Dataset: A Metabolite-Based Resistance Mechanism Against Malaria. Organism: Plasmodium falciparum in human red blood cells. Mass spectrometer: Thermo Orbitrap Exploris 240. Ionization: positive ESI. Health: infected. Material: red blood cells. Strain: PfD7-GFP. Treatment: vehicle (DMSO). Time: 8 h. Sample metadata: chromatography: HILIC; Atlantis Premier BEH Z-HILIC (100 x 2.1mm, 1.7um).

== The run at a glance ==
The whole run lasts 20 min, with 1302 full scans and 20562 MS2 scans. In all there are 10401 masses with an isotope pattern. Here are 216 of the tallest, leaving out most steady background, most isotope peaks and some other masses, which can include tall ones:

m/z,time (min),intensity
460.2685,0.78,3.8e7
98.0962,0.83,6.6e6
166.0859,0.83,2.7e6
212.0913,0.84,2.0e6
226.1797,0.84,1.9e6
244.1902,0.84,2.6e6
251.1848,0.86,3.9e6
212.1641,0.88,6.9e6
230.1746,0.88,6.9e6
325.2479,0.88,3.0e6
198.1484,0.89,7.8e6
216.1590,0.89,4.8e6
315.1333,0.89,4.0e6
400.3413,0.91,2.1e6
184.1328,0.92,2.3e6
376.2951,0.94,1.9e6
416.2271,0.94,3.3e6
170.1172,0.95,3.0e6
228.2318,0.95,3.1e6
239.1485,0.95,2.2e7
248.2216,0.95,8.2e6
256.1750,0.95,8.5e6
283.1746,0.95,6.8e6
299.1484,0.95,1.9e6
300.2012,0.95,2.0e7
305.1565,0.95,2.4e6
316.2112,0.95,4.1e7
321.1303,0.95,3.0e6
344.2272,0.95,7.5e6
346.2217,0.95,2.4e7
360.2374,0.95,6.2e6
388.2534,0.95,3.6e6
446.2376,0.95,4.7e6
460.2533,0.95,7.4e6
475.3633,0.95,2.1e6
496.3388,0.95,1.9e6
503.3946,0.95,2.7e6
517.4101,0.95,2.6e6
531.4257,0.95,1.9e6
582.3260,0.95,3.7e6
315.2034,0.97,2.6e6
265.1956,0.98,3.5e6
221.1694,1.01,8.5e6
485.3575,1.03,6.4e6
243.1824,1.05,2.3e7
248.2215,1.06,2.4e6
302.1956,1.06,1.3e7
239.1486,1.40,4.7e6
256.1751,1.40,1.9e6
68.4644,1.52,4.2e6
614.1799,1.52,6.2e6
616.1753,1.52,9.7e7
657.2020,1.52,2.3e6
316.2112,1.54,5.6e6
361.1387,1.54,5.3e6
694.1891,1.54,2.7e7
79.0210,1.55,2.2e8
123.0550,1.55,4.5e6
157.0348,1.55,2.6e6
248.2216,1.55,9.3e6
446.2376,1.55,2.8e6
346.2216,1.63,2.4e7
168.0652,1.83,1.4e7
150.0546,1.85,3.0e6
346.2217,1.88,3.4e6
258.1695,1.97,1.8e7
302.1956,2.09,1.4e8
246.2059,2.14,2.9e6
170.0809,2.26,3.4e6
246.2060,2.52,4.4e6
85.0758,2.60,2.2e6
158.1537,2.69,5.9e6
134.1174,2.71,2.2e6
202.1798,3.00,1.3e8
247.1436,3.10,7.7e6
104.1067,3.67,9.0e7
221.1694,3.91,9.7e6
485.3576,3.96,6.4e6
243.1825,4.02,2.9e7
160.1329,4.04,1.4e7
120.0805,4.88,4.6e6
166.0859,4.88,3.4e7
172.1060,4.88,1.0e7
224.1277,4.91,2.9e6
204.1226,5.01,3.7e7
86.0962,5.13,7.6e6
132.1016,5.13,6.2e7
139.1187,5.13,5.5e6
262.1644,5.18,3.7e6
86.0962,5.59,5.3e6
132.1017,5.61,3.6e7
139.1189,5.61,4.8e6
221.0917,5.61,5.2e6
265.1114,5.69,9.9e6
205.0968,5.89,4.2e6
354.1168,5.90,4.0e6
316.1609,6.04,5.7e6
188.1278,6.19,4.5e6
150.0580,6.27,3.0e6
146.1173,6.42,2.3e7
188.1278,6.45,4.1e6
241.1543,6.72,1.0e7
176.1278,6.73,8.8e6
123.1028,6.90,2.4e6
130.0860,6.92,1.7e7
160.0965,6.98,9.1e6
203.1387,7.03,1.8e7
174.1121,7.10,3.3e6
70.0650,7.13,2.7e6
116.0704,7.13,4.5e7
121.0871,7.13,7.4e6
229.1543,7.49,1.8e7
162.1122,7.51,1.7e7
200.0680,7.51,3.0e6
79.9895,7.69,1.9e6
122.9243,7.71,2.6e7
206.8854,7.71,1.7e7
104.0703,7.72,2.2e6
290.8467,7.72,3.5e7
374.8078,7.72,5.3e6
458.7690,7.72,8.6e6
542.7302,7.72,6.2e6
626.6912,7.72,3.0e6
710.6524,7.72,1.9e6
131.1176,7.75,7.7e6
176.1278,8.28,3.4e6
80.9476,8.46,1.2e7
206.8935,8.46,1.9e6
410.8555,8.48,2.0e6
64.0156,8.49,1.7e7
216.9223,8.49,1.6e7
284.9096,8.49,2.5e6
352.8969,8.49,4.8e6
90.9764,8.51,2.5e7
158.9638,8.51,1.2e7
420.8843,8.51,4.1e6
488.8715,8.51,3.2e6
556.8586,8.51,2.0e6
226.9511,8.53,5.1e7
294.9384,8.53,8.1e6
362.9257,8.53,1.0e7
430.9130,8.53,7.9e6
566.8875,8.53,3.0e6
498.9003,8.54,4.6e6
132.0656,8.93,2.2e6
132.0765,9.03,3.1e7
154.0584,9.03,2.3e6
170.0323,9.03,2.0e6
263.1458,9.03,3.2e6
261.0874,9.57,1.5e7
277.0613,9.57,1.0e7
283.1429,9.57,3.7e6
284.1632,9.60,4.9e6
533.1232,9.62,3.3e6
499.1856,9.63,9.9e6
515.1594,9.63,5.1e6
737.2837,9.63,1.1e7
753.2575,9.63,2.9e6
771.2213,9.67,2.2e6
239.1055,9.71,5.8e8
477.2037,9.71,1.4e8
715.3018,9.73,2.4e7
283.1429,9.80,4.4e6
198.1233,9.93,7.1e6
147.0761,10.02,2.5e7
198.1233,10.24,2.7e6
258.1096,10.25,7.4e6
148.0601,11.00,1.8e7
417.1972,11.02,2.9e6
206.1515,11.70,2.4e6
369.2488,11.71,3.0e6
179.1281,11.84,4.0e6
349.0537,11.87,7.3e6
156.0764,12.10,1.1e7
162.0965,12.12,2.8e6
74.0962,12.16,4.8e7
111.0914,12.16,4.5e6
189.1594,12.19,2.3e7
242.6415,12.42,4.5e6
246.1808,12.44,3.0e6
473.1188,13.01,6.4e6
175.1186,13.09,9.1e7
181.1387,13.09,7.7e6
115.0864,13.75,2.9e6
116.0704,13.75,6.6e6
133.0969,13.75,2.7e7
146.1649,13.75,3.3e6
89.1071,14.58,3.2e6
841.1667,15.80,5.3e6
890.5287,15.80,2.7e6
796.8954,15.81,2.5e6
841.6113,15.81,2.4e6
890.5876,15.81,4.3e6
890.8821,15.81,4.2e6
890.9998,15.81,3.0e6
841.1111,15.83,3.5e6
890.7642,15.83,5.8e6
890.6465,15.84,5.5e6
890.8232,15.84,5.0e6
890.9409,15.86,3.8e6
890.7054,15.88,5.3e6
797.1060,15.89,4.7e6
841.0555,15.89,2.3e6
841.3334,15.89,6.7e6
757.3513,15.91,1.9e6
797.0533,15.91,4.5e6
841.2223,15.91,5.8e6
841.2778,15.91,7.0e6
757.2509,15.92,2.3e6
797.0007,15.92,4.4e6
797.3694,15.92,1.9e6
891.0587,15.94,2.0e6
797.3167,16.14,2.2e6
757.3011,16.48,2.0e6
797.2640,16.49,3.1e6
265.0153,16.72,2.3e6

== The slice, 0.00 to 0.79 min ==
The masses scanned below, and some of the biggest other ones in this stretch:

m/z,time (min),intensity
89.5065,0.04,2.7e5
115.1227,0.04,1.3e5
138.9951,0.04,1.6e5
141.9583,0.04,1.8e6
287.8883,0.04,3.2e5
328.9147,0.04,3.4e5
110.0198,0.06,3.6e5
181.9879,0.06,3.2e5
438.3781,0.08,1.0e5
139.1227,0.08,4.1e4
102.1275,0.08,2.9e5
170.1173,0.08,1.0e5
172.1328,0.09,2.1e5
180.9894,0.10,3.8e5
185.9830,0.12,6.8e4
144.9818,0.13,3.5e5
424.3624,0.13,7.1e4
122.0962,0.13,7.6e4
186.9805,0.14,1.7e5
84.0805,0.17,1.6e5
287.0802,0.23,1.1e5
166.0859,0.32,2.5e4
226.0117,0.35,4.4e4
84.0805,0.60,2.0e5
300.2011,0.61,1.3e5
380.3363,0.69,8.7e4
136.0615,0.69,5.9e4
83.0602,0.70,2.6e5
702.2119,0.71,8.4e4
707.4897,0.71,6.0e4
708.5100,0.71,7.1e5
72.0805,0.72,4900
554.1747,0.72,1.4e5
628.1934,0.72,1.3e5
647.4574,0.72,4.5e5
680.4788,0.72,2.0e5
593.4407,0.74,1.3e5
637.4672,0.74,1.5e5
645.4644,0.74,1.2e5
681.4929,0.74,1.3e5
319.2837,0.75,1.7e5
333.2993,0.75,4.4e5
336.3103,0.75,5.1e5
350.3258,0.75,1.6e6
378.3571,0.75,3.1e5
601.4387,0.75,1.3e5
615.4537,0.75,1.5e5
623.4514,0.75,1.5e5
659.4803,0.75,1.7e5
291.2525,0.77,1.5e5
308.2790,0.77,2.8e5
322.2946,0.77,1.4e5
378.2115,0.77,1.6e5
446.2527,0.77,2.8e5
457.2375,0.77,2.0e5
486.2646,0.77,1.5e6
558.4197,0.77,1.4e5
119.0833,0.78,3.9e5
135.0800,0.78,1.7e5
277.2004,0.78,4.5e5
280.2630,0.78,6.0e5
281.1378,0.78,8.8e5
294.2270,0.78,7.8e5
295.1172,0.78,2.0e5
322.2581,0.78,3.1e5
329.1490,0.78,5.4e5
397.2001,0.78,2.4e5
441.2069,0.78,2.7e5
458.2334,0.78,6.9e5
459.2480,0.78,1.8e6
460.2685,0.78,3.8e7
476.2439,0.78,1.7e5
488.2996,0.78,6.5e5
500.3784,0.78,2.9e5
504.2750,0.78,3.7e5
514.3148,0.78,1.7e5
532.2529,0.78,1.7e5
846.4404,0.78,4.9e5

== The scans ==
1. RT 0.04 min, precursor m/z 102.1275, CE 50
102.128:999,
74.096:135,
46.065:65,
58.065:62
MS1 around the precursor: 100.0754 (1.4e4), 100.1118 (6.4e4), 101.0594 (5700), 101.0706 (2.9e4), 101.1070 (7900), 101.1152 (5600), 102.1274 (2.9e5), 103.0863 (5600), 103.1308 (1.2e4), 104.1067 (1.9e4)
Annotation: [M+H]+ of C6H15N; a weak lead is Triethylamine, CCN(CC)CC or something close to it. Estimated probability 0.51. Likely class: Organonitrogen compounds.
Peaks:
- 102.128 precursor
- 74.096 C4H12N+ loss of C2H4
- 58.065 C3H8N+ loss of C3H8
- 46.065 C2H8N+ loss of C4H8
Ranked candidates for C6H15N [M+H]+:
- 48% Triethylamine, CCN(CC)CC
- 52% other

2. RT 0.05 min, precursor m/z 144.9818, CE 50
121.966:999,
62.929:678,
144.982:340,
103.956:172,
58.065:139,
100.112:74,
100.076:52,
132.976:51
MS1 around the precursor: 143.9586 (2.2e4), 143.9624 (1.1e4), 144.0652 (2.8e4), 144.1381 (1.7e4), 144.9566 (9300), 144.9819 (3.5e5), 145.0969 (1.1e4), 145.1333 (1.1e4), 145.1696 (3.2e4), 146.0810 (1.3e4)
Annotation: Likely inorganic or metal-containing ion. A better scan would help confirm this. Estimated probability 0.78.

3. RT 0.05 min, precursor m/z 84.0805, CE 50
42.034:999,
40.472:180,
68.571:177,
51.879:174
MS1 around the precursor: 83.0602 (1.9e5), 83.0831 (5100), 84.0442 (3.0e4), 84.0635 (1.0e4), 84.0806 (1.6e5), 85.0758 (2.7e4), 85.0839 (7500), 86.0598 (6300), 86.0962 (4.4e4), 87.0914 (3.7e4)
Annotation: The ion is C5H10N+. A better scan would help confirm this. Estimated probability 0.98.
Peaks:
- 42.034 C2H4N+ loss of C3H6

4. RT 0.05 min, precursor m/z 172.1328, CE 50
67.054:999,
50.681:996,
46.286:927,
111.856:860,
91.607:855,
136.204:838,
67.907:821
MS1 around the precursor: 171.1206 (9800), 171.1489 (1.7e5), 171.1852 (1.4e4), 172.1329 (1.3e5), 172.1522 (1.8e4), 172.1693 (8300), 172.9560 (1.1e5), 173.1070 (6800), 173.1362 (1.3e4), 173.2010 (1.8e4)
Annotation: The ion is C9H18NO2+. Much of the strong signal is not assigned to this ion.

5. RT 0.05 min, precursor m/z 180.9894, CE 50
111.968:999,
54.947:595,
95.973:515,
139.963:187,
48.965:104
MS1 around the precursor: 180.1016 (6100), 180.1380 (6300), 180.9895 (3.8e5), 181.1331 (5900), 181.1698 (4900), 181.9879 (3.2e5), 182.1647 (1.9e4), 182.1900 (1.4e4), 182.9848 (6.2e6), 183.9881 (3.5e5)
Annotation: Likely inorganic or metal-containing ion. Estimated probability 0.65.

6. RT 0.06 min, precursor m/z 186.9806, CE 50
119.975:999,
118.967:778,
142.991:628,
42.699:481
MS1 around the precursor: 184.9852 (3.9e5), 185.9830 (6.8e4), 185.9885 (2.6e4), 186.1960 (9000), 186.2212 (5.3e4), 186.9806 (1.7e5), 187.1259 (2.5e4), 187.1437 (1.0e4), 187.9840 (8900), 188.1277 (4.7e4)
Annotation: Likely inorganic or metal-containing ion. A better scan would help confirm this. Estimated probability 0.78.

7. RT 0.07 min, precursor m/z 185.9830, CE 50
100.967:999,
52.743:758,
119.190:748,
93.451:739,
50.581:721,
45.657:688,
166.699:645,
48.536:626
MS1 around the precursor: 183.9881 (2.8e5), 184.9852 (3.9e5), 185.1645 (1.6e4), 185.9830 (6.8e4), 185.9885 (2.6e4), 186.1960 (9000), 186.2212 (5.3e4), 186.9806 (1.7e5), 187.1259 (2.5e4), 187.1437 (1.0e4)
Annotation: Likely inorganic or metal-containing ion. A better scan would help confirm this. Estimated probability 0.78. The spectrum may be mixed.

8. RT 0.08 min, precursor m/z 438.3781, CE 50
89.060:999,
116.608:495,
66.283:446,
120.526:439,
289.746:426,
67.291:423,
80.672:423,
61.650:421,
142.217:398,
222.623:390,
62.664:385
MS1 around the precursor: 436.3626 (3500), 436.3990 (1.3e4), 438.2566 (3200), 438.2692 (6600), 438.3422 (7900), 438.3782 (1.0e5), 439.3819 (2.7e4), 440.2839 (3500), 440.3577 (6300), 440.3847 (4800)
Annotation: Best ion formula, uncertain: C23H52NO6+. A better scan would help confirm this. Much of the strong signal is not assigned to this ion.

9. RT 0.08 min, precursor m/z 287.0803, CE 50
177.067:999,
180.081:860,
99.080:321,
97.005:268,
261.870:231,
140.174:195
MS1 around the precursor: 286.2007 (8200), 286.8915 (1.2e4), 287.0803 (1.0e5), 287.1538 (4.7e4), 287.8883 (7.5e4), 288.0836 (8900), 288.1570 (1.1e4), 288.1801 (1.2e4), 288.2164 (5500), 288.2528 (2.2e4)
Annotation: Tentatively CCC1(COP(C)(=O)OC)COP(C)(=O)OC1 (C9H20O6P2, [M+H]+). A better scan would help confirm this. Estimated probability 0.51.
Peaks:
- 177.067 C7H14O3P+
- 99.080 C6H11O+
- 97.005 CH6O3P+
Ranked candidates for C9H20O6P2 [M+H]+:
- 51% CCC1(COP(C)(=O)OC)COP(C)(=O)OC1
- 49% other

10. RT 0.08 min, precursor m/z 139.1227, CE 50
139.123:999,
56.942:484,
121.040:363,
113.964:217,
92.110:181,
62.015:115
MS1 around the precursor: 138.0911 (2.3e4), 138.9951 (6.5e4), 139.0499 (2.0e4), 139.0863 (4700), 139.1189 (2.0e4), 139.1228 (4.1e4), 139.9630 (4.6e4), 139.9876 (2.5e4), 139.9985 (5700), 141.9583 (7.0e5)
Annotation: Best ion formula, uncertain: C8H15N2+. Much of the strong signal is not assigned to this ion. The spectrum may be mixed.

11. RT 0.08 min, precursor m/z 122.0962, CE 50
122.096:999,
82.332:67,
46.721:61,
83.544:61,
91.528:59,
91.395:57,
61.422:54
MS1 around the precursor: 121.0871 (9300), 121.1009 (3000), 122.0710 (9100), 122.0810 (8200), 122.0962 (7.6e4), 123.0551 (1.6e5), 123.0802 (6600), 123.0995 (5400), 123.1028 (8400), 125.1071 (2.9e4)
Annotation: Best ion formula, uncertain: C8H12N+. This ion alone may not settle the call.

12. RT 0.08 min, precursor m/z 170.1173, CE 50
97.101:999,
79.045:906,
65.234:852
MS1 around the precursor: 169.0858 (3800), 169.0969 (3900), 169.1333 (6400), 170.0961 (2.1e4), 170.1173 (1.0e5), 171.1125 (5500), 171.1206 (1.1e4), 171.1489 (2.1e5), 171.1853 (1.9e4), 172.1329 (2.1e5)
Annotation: The ion is C9H16NO2+. A better scan would help confirm this. Much of the strong signal is not assigned to this ion.

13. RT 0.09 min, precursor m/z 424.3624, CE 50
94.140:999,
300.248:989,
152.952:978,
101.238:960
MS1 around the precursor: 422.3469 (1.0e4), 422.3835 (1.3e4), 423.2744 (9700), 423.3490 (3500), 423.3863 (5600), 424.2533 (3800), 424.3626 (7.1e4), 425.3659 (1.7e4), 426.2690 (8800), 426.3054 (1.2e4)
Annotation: Best ion formula, uncertain: C22H50NO6+. A better scan would help confirm this. Much of the strong signal is not assigned to this ion.

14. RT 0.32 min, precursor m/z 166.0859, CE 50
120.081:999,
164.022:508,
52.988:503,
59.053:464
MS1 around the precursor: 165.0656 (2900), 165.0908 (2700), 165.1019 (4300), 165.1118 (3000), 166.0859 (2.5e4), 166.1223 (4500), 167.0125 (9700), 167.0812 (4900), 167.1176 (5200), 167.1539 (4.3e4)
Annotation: Likely formula C9H11NO2 ([M+H]+, ion C9H12NO2+). Much of the strong signal is not assigned to this ion.

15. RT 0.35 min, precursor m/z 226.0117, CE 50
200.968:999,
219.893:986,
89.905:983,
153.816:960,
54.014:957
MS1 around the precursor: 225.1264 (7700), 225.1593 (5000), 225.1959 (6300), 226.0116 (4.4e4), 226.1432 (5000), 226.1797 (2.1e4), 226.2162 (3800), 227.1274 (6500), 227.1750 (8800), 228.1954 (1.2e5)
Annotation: Likely inorganic or metal-containing ion. Estimated probability 0.65.

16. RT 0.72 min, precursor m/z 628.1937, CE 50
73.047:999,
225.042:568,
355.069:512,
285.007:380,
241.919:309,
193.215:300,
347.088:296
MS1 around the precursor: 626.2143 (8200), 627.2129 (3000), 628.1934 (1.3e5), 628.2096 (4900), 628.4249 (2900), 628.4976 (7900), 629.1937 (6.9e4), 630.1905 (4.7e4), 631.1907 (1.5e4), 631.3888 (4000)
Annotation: Likely siloxane background ion. Estimated probability 0.95.

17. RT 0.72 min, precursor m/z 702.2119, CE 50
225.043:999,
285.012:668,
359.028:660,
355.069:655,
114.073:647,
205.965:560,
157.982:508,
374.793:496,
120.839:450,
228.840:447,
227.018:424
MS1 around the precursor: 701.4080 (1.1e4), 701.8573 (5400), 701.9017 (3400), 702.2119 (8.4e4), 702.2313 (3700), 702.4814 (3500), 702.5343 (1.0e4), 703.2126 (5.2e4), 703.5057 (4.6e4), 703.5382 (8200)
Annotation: Likely siloxane background ion. A better scan would help confirm this. Estimated probability 0.93.

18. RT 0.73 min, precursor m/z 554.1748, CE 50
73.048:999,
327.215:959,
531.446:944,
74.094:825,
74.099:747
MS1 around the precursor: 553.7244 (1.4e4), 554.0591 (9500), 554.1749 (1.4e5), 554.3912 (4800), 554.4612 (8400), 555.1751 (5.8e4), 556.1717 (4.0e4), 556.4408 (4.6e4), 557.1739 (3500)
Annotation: Likely siloxane background ion. A better scan would help confirm this. Estimated probability 0.93.

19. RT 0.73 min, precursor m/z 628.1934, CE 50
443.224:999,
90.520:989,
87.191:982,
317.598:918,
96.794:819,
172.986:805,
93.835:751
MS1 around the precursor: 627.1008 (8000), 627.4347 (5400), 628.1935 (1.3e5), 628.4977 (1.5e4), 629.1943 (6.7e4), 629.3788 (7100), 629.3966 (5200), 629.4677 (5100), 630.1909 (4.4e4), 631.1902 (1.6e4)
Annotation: Likely siloxane background ion. A better scan would help confirm this. Estimated probability 0.93.

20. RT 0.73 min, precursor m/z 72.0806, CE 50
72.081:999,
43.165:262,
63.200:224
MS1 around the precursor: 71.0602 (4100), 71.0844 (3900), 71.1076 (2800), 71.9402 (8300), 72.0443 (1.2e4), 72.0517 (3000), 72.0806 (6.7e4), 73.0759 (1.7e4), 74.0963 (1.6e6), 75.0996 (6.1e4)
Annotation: The ion is C4H10N+. A better scan would help confirm this.

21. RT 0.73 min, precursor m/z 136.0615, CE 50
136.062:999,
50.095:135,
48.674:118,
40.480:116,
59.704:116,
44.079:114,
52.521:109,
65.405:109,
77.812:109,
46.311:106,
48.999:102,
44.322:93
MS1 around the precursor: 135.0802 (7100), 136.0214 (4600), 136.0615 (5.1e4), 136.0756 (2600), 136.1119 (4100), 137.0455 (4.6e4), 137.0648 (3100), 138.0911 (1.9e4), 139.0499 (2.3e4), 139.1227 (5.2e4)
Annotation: The ion is C5H6N5+. A better scan would help confirm this. Much of the strong signal is not assigned to this ion.

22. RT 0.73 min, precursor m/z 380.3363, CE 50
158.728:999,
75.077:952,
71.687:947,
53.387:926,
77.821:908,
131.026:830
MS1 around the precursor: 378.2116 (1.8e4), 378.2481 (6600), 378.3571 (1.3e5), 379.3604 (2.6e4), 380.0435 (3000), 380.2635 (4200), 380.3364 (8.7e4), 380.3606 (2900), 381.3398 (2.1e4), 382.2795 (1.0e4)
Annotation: Best ion formula, uncertain: C20H46NO5+. A better scan would help confirm this. Much of the strong signal is not assigned to this ion.

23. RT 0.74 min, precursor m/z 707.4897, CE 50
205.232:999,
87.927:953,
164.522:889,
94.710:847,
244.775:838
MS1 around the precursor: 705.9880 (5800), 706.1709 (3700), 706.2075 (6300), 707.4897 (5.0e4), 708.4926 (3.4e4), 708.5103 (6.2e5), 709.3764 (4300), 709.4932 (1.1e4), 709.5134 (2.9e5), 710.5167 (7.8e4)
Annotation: Best ion formula, uncertain: C35H72NaO12+. This ion alone may not settle the call. Much of the strong signal is not assigned to this ion.

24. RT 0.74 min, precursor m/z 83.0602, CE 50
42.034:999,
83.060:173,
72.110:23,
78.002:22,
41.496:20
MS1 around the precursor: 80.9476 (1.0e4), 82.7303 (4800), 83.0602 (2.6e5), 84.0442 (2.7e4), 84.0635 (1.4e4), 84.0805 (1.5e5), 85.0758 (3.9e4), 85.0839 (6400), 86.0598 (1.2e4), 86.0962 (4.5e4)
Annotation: The ion is C4H7N2+. A better scan would help confirm this. Estimated probability 0.98.
Peaks:
- 83.060 precursor
- 42.034 C2H4N+ loss of C2H3N

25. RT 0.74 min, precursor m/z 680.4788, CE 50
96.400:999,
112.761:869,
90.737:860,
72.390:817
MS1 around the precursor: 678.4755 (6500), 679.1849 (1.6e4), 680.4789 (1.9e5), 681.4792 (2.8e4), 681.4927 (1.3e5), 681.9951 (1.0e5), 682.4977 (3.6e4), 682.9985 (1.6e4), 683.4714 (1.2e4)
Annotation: The ion is C42H67NO4P+. A better scan would help confirm this. Much of the strong signal is not assigned to this ion.

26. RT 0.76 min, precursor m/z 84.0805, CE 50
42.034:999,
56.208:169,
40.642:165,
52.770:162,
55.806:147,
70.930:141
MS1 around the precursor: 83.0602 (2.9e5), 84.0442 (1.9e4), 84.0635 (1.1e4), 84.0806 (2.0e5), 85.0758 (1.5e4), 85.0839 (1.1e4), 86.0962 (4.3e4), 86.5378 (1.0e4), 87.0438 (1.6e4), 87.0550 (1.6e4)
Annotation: The ion is C5H10N+. A better scan would help confirm this. Estimated probability 0.98.
Peaks:
- 42.034 C2H4N+ loss of C3H6
Ranked candidates for C5H9N [M+H]+:
- 13% Pentanenitrile, CCCCC#N
- 87% other

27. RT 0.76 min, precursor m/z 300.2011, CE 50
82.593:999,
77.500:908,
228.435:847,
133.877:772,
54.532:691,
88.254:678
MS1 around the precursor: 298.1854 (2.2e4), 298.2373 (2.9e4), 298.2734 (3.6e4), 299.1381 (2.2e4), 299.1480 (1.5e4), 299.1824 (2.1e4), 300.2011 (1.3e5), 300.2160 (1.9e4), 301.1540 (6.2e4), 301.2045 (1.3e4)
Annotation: Best ion formula, uncertain: C12H30NO7+. A better scan would help confirm this. Much of the strong signal is not assigned to this ion.

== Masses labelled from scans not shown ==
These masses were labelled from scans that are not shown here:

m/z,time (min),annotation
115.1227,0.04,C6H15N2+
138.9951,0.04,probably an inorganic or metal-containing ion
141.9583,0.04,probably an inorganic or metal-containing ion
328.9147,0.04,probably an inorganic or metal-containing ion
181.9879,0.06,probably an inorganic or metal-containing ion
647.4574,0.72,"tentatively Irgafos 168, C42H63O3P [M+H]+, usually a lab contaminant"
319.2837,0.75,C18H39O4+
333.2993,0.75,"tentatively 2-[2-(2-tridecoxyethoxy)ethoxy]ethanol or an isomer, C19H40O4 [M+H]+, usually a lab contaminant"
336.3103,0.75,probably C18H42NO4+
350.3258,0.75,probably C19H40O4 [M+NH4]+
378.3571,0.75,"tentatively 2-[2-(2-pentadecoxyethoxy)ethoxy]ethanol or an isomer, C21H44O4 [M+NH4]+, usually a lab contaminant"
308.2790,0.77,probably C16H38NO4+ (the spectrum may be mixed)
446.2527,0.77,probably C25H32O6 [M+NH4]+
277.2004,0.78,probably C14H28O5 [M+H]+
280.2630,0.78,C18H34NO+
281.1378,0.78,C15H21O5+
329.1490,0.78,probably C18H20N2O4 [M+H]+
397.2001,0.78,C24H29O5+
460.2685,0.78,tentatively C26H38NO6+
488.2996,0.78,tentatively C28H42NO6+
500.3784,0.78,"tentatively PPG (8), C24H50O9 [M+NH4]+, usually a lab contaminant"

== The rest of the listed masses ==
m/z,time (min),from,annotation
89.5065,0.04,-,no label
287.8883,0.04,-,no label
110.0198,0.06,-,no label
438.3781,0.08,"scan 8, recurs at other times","tentatively C23H52NO6+ (the spectrum may be mixed) (perhaps background, or a peak's tail)"
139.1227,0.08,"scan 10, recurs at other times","tentatively C8H15N2+ (the spectrum may be mixed) (perhaps background, or a peak's tail)"
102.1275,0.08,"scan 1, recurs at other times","tentatively Triethylamine or an isomer, C6H15N [M+H]+, usually a lab contaminant (perhaps background, or a peak's tail)"
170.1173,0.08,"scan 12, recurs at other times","probably C9H16NO2+ (the spectrum may be mixed) (perhaps background, or a peak's tail)"
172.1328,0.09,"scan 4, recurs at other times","probably C9H18NO2+ (the spectrum may be mixed) (perhaps background, or a peak's tail)"
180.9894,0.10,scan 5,probably an inorganic or metal-containing ion
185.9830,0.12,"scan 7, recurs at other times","probably an inorganic or metal-containing ion (perhaps background, or a peak's tail)"
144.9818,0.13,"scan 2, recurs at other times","probably an inorganic or metal-containing ion (perhaps background, or a peak's tail)"
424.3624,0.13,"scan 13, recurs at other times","tentatively C22H50NO6+ (the spectrum may be mixed) (perhaps background, or a peak's tail)"
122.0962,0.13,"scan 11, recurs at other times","tentatively C8H12N+ (perhaps background, or a peak's tail)"
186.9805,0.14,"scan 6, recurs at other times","probably an inorganic or metal-containing ion (perhaps background, or a peak's tail)"
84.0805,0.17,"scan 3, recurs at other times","probably C5H10N+ (perhaps background, or a peak's tail)"
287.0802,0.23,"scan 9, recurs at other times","tentatively CCC1(COP(C)(=O)OC)COP(C)(=O)OC1, C9H20O6P2 [M+H]+, usually a lab contaminant (perhaps background, or a peak's tail)"
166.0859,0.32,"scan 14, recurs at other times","probably C9H11NO2 [M+H]+ (the spectrum may be mixed) (perhaps background, or a peak's tail)"
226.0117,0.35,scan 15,probably an inorganic or metal-containing ion
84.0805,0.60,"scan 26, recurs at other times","probably C5H10N+ (perhaps background, or a peak's tail)"
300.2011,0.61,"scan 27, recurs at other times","tentatively C12H30NO7+ (the spectrum may be mixed) (perhaps background, or a peak's tail)"
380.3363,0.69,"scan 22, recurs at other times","tentatively C20H46NO5+ (the spectrum may be mixed) (perhaps background, or a peak's tail)"
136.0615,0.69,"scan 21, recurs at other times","probably C5H6N5+ (the spectrum may be mixed) (perhaps background, or a peak's tail)"
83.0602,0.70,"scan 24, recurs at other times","probably C4H7N2+ (perhaps background, or a peak's tail)"
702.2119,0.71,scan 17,probably a siloxane background ion
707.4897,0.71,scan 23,tentatively C35H72NaO12+ (the spectrum may be mixed)
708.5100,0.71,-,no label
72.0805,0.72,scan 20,probably C4H10N+
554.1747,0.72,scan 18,probably a siloxane background ion
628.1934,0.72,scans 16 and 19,probably a siloxane background ion
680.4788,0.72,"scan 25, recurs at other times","probably C42H67NO4P+ (the spectrum may be mixed) (perhaps background, or a peak's tail)"
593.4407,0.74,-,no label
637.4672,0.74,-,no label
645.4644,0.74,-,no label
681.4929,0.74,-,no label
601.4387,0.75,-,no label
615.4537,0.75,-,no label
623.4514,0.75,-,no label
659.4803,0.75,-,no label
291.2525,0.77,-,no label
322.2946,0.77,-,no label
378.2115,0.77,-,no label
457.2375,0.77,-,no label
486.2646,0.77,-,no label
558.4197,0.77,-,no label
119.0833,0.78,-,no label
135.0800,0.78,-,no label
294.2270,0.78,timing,probably [M+NH4]+ of the molecule that gives 277.2004 (C14H28O5)
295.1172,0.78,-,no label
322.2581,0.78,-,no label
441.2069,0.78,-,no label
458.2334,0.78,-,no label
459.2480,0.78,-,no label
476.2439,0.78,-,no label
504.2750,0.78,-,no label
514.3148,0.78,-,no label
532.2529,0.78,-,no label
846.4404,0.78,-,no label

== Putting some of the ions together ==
- At 0.78 min, 2 masses probably come from one molecule, C14H28O5: 277.2004 [M+H]+ and 294.2270 [M+NH4]+.